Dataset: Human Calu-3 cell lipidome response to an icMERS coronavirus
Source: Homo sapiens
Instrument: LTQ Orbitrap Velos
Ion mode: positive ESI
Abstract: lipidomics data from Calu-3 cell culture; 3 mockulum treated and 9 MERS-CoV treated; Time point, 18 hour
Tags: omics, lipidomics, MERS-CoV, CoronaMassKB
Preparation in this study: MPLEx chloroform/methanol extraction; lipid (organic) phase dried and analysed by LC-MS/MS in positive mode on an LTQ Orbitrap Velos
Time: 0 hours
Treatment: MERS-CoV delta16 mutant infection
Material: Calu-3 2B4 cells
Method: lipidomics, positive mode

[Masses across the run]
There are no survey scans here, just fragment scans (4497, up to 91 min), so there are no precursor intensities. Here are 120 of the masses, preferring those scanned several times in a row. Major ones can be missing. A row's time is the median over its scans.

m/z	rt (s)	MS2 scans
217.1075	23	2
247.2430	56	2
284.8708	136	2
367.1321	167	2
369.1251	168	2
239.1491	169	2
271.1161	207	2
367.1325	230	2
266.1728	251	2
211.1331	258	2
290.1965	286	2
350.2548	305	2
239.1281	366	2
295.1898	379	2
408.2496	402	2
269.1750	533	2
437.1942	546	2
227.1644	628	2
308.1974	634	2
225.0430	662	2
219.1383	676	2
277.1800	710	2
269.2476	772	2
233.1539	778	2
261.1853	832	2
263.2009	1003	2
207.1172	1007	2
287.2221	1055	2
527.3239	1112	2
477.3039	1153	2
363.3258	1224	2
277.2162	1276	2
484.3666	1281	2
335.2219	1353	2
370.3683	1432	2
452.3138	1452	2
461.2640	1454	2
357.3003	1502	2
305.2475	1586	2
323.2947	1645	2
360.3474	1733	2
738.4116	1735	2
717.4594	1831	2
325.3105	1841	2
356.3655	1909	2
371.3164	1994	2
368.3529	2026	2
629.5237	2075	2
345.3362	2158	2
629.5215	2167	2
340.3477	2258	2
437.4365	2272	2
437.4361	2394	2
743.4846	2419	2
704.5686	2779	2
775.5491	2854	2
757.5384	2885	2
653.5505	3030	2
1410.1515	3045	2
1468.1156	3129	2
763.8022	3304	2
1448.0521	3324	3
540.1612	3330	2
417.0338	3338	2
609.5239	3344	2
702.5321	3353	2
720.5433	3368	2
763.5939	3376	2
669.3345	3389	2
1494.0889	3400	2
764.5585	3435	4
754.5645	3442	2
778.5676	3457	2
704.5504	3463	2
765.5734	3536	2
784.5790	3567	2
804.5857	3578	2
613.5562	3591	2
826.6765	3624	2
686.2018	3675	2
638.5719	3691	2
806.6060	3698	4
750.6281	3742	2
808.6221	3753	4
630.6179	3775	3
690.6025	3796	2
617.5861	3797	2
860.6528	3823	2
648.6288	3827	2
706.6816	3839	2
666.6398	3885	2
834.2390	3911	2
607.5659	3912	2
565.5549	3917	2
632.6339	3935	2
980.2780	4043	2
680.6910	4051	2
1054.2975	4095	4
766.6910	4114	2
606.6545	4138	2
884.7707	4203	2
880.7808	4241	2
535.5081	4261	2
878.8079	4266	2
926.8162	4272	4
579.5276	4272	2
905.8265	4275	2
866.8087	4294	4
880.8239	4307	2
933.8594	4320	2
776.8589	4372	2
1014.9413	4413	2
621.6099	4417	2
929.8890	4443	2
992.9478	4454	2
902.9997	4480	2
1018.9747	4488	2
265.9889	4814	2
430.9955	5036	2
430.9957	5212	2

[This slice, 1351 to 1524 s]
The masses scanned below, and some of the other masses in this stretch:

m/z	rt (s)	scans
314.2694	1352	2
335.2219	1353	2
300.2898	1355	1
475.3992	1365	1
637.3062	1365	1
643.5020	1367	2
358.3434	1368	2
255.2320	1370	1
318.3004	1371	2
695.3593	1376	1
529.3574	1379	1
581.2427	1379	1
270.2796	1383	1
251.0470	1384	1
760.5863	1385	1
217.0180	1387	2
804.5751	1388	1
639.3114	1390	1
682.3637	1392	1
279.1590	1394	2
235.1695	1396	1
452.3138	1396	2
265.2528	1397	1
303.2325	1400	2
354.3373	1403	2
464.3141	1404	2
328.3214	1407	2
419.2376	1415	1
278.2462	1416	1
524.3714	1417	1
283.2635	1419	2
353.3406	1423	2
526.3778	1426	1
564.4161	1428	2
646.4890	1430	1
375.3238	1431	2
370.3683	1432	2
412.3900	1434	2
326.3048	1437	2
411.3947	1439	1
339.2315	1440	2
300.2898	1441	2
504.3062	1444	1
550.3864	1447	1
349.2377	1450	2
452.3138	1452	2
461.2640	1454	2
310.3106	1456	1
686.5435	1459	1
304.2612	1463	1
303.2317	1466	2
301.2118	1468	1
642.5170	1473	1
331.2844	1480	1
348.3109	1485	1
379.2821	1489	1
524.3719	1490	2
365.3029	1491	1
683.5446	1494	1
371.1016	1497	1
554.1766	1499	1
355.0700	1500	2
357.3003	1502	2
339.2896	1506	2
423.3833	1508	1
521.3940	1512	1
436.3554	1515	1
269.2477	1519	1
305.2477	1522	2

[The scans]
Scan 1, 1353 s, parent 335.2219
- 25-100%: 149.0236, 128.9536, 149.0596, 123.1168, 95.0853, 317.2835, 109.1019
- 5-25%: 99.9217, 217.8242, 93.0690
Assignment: The ion is C20H31O4+. A better scan would help confirm this. Estimated probability 0.94.
Annotated peaks: 93.0690 C7H9+; 95.0853 C7H11+; 109.1019 C8H13+; 123.1168 C9H15+; 149.0236 C8H5O3+; 149.0596 C9H9O2+

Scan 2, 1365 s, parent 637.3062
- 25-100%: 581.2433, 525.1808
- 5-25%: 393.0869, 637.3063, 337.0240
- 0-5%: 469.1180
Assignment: Tentative composition C33H51O8P2+. This ion alone may not settle the call. Estimated probability 0.72.
Annotated peaks: 337.0240 C11H15O8P2+; 393.0869 C15H23O8P2+; 469.1180 C21H27O8P2+; 525.1808 C25H35O8P2+; 581.2433 C29H43O8P2+ (C4H8 lost); 637.3063 C33H51O8P2+ precursor

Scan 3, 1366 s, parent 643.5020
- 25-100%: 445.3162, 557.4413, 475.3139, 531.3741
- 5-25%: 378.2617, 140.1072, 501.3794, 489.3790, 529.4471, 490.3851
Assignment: Fragments with one fitting formula: 140.1072 C8H14NO+. Formula: undetermined. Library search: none.

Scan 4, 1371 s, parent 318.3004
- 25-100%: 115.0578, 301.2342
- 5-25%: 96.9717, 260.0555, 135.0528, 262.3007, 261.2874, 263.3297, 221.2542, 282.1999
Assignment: Tentative composition C18H40NO3+. Much of the strong signal is not assigned to this ion.

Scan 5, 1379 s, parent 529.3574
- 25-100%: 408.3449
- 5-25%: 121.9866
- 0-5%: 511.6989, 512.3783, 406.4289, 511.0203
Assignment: Likely formula C30H49N4O2S ([M]+, ion C30H49N4O2S+). A better scan would help confirm this. Estimated probability 0.82.
Annotated peaks: 408.3449 C23H44N4O2+•
Structure candidates for C30H49N4O2S [M]+, most likely first: CCCCCCCCC=CCCCCCCCC(=O)OCCc1sc[n+](Cc2cnc(C)nc2N)c1C (in silico), p=0.11; other, p=0.89

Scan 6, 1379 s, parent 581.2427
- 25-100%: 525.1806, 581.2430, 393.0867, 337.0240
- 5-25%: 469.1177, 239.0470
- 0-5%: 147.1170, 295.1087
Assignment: Neutral losses: C4H8 to 525.1806. Ranked ion formulas (unconfirmed): C30H37N4O6S+, score 0.09. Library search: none.

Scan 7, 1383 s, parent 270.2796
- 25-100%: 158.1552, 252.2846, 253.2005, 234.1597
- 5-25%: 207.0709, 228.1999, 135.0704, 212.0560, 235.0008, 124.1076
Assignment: Tentative composition C17H36NO+. A better scan would help confirm this.

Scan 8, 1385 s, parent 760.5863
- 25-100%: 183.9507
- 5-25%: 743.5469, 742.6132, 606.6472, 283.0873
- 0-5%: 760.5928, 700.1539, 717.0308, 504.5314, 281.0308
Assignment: Tentative composition C42H83NO8P+. Much of the strong signal is not assigned to this ion.

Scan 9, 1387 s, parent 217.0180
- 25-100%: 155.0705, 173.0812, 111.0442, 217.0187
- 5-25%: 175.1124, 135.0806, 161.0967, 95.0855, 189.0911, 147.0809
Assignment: Fragments with one fitting formula: 111.0442 C6H7O2+. Formula: undetermined. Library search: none.

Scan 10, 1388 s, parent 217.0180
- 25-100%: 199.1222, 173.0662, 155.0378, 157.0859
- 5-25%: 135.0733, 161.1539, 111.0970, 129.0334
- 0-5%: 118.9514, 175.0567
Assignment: Formula: undetermined. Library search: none.

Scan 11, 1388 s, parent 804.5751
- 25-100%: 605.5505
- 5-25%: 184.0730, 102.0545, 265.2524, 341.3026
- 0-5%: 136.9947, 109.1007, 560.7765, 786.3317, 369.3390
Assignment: Likely formula C43H82NO10P ([M+H]+, ion C43H83NO10P+). A better scan would help confirm this. Estimated probability 0.90.
Annotated peaks: 102.0545 C4H8NO2+; 109.1007 C8H13+; 184.0730 C5H15NO4P+; 265.2524 C18H33O+; 605.5505 C39H73O4+
Structure candidates for C43H82NO10P [M+H]+, most likely first: CCCCCCCCC=CCCCCCCCC(=O)OC(COC(=O)CCCCCCCCCCCCCCCCC)COP(=O)(O)OCCNCC(=O)O, p=0.28; PT(18:0/18:1(9Z)), CCCCCCCCC=CCCCCCCCC(=O)OC(COC(=O)CCCCCCCCCCCCCCCCC)COP(=O)(O)OC(C)C(N)C(=O)O, p=0.10; CCCCCCCCC=CCCCCCCCC(=O)OC(COC(=O)CCCCCCCCCCCCCCCCC)COP(=O)(O)OCC(NC)C(=O)O, p=0.03; other, p=0.59

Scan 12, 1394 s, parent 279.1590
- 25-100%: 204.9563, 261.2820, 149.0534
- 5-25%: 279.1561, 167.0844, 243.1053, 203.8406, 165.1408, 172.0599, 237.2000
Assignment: The ion is C16H23O4+. A better scan would help confirm this. Much of the strong signal is not assigned to this ion.

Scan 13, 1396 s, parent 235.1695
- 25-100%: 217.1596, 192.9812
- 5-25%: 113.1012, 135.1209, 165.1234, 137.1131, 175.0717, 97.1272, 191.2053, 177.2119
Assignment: The ion is C15H23O2+. Much of the strong signal is not assigned to this ion.

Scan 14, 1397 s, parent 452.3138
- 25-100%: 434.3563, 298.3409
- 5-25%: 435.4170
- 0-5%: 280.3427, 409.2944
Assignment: The ion is C22H47NO6P+. A better scan would help confirm this. Much of the strong signal is not assigned to this ion.

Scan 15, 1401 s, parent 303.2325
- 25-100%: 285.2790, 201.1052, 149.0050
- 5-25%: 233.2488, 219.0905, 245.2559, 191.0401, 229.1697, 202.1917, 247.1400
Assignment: Tentative composition C20H31O2+. A better scan would help confirm this. Much of the strong signal is not assigned to this ion.

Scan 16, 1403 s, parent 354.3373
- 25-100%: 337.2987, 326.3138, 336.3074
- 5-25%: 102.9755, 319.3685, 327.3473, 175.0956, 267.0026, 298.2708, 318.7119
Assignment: Tentative composition C22H44NO2+.

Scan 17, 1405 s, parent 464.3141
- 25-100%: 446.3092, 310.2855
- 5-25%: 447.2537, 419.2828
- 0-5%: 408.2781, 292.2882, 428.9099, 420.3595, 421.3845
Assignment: The ion is C23H47NO6P+. A better scan would help confirm this.

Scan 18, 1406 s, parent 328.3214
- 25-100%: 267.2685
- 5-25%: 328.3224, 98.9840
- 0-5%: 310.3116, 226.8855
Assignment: The ion is C20H42NO2+. Estimated probability 1.00.
Annotated peaks: 267.2685 C18H35O+ (C2H7NO lost); 310.3116 C20H40NO+ (H2O lost); 328.3224 C20H42NO2+ precursor

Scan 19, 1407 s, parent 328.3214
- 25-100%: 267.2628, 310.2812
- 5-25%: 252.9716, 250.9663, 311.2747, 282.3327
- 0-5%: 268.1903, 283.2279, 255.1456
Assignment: Tentative composition C20H42NO2+. Much of the strong signal is not assigned to this ion.

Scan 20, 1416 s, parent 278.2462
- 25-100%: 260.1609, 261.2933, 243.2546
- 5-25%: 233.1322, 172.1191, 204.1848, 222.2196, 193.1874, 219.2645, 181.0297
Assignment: Tentative composition C16H33NNaO+. This ion alone may not settle the call. Much of the strong signal is not assigned to this ion.

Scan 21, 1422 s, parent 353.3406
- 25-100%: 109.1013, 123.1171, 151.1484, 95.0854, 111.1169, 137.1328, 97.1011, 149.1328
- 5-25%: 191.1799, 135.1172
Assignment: Likely formula C23H44O2 ([M+H]+, ion C23H45O2+). Estimated probability 0.93.
Annotated peaks: 95.0854 C7H11+; 97.1011 C7H13+; 109.1013 C8H13+; 111.1169 C8H15+; 123.1171 C9H15+; 135.1172 C10H15+; 137.1328 C10H17+; 149.1328 C11H17+; 151.1484 C11H19+; 191.1799 C14H23+

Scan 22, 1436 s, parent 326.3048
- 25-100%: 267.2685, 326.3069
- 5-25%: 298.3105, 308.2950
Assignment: Likely formula C20H39NO2 ([M+H]+, ion C20H40NO2+). Estimated probability 0.74.
Annotated peaks: 267.2685 C18H35O+ (C2H5NO lost); 298.3105 C19H40NO+ (CO lost); 308.2950 C20H38NO+ (H2O lost); 326.3069 C20H40NO2+ precursor
Structure candidates for C20H39NO2 [M+H]+, most likely first: N-(2-oxoethyl)octadecanamide, CCCCCCCCCCCCCCCCCC(=O)NCC=O, p=0.26; other, p=0.74

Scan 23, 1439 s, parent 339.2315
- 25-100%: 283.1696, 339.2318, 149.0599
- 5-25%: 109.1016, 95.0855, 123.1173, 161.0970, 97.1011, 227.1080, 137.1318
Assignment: Likely formula C23H30O2 ([M+H]+, ion C23H31O2+). Estimated probability 0.94. Class: Benzene and substituted derivatives.
Annotated peaks: 95.0855 C7H11+; 97.1011 C7H13+; 109.1016 C8H13+; 123.1173 C9H15+; 137.1318 C10H17+; 149.0599 C9H9O2+; 161.0970 C11H13O+; 283.1696 C19H23O2+ (C4H8 lost); 339.2318 C23H31O2+ precursor
Structure candidates for C23H30O2 [M+H]+, most likely first: CCOc1ccc(C(=O)c2cc(C(C)(C)C)cc(C(C)(C)C)c2)cc1 (in silico), p=0.12; other, p=0.88

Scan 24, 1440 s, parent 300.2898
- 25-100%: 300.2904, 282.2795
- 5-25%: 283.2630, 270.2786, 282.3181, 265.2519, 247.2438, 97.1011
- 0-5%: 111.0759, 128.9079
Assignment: Likely formula C18H37NO2 ([M+H]+, ion C18H38NO2+). Estimated probability 0.94.
Annotated peaks: 97.1011 C7H13+; 265.2519 C18H33O+ (H2O + NH3 lost); 270.2786 C17H36NO+ (CH2O lost); 282.2795 C18H36NO+ (H2O lost); 283.2630 C18H35O2+ (NH3 lost); 300.2904 C18H38NO2+ precursor

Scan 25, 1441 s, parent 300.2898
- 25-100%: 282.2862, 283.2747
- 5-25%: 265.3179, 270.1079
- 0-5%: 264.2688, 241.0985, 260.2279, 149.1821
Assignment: The ion is C18H38NO2+. Much of the strong signal is not assigned to this ion.

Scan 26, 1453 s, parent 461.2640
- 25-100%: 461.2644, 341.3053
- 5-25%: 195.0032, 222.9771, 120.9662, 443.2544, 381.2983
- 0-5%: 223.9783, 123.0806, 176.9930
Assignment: Lipid LPA 18:0 (C21H43O7P, [M+Na]+), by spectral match.
Annotated peaks: 195.0032 C3H9NaO6P+; 381.2983 C21H42NaO4+ (HPO3 lost); 443.2544 C21H41NaO6P+ (H2O lost); 461.2644 C21H43NaO7P+ precursor

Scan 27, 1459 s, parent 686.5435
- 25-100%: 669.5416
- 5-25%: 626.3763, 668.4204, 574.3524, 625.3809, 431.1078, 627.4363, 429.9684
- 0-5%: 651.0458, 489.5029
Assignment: Tentative composition C35H76NO11+. A better scan would help confirm this.

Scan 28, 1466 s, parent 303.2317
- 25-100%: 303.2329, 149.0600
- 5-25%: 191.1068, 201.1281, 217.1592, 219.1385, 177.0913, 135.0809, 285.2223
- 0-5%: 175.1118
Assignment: The ion is C20H31O2+. Estimated probability 0.99.
Annotated peaks: 135.0809 C9H11O+; 149.0600 C9H9O2+; 175.1118 C12H15O+; 177.0913 C11H13O2+; 191.1068 C12H15O2+; 201.1281 C14H17O+; 217.1592 C15H21O+ (C5H10O lost); 219.1385 C14H19O2+ (C6H12 lost); 285.2223 C20H29O+ (H2O lost); 303.2329 C20H31O2+ precursor

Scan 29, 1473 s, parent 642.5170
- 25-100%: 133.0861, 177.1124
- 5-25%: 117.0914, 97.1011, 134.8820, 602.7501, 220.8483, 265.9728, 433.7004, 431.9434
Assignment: Fragments with one fitting formula: 133.0861 C6H13O3+, 117.0914 C6H13O2+, 97.1011 C7H13+. Often a marker: 133.0861 (polyethylene glycol unit); isomers are possible. Formula: undetermined. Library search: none.

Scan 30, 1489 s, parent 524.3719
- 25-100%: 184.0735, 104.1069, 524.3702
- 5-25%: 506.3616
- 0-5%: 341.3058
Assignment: Lipid: LPC 18:0 (C26H54NO7P, [M+H]+).
Annotated peaks: 104.1069 C5H14NO+; 184.0735 C5H15NO4P+; 506.3616 C26H53NO6P+ (H2O lost); 524.3702 C26H55NO7P+ precursor

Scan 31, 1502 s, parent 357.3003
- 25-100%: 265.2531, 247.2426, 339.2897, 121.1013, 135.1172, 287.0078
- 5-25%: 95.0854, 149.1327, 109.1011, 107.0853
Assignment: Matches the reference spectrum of MG 18:1: C21H40O4, ion [M+H]+. The chain is known only by its carbons and double bonds.
Annotated peaks: 95.0854 C7H11+; 107.0853 C8H11+; 109.1011 C8H13+; 121.1013 C9H13+; 135.1172 C10H15+; 149.1327 C11H17+; 247.2426 C18H31+; 265.2531 C18H33O+ (C3H8O3 lost); 339.2897 C21H39O3+ (H2O lost)

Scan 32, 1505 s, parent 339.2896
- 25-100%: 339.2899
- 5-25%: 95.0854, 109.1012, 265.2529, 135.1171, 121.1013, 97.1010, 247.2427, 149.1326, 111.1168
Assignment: The ion is C21H39O3+. Estimated probability 1.00.
Annotated peaks: 95.0854 C7H11+; 97.1010 C7H13+; 109.1012 C8H13+; 111.1168 C8H15+; 121.1013 C9H13+; 135.1171 C10H15+; 149.1326 C11H17+; 247.2427 C18H31+ (C3H8O3 lost); 265.2529 C18H33O+ (C3H6O2 lost); 339.2899 C21H39O3+ precursor

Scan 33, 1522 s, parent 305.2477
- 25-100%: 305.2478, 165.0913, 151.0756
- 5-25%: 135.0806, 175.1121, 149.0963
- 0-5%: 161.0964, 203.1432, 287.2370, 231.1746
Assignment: The ion is C20H33O2+. Estimated probability 1.00.
Annotated peaks: 135.0806 C9H11O+; 149.0963 C10H13O+; 151.0756 C9H11O2+; 161.0964 C11H13O+; 165.0913 C10H13O2+; 175.1121 C12H15O+; 203.1432 C14H19O+; 231.1746 C16H23O+ (C4H10O lost); 287.2370 C20H31O+ (H2O lost); 305.2478 C20H33O2+ precursor

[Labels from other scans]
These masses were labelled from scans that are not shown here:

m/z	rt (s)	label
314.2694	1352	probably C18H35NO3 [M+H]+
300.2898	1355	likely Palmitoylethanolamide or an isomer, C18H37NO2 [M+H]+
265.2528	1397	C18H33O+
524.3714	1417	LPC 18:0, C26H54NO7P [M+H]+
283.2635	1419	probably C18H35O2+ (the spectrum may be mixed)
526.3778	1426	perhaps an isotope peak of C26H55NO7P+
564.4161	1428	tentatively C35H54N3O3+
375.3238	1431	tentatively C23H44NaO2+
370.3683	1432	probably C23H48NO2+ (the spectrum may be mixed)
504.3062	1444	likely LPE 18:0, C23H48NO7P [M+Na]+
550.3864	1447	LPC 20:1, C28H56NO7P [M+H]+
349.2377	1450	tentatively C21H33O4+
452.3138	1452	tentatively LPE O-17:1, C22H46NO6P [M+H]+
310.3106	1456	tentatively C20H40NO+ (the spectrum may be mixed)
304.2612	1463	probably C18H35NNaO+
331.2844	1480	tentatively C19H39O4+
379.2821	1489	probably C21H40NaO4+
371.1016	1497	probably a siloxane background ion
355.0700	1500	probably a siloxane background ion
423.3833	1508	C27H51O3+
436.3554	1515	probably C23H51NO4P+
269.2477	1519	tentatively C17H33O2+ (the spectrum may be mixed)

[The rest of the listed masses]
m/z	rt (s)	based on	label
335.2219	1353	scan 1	probably C20H31O4+
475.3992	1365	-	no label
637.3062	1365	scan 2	tentatively C33H51O8P2+
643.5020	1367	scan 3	no label
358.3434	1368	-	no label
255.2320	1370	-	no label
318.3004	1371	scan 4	tentatively C18H40NO3+ (the spectrum may be mixed)
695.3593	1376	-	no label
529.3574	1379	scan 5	probably C30H49N4O2S [M]+
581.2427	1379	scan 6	no label
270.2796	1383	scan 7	tentatively C17H36NO+
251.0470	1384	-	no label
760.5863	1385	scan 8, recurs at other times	tentatively C42H83NO8P+ (the spectrum may be mixed) (perhaps background, or a peak's tail)
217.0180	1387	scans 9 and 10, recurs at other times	no label (perhaps background, or a peak's tail)
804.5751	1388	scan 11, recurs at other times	probably C43H82NO10P [M+H]+ (perhaps background, or a peak's tail)
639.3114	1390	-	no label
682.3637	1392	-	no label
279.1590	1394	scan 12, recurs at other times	probably C16H23O4+ (the spectrum may be mixed) (perhaps background, or a peak's tail)
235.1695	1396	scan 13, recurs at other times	probably C15H23O2+ (the spectrum may be mixed) (perhaps background, or a peak's tail)
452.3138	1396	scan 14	probably C22H47NO6P+ (the spectrum may be mixed)
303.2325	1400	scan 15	tentatively C20H31O2+ (the spectrum may be mixed)
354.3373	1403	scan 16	tentatively C22H44NO2+
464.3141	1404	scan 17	probably C23H47NO6P+
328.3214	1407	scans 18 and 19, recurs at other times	C20H42NO2+ (perhaps background, or a peak's tail)
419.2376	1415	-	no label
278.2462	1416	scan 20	tentatively C16H33NNaO+ (the spectrum may be mixed)
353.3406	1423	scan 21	probably C23H44O2 [M+H]+
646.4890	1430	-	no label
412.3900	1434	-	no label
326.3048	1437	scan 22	probably C20H39NO2 [M+H]+
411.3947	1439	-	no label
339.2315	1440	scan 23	probably C23H30O2 [M+H]+
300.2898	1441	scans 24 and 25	probably C18H37NO2 [M+H]+
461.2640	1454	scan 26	putatively LPA 18:0, C21H43O7P [M+Na]+
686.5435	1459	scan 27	tentatively C35H76NO11+
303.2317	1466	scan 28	C20H31O2+
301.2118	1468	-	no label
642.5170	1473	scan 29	no label
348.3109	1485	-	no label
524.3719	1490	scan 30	LPC 18:0, C26H54NO7P [M+H]+
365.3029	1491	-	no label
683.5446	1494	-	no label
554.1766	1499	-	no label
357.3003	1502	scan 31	putatively MG 18:1, C21H40O4 [M+H]+
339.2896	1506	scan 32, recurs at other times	C21H39O3+ (perhaps background, or a peak's tail)
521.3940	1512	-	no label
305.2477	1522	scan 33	C20H33O2+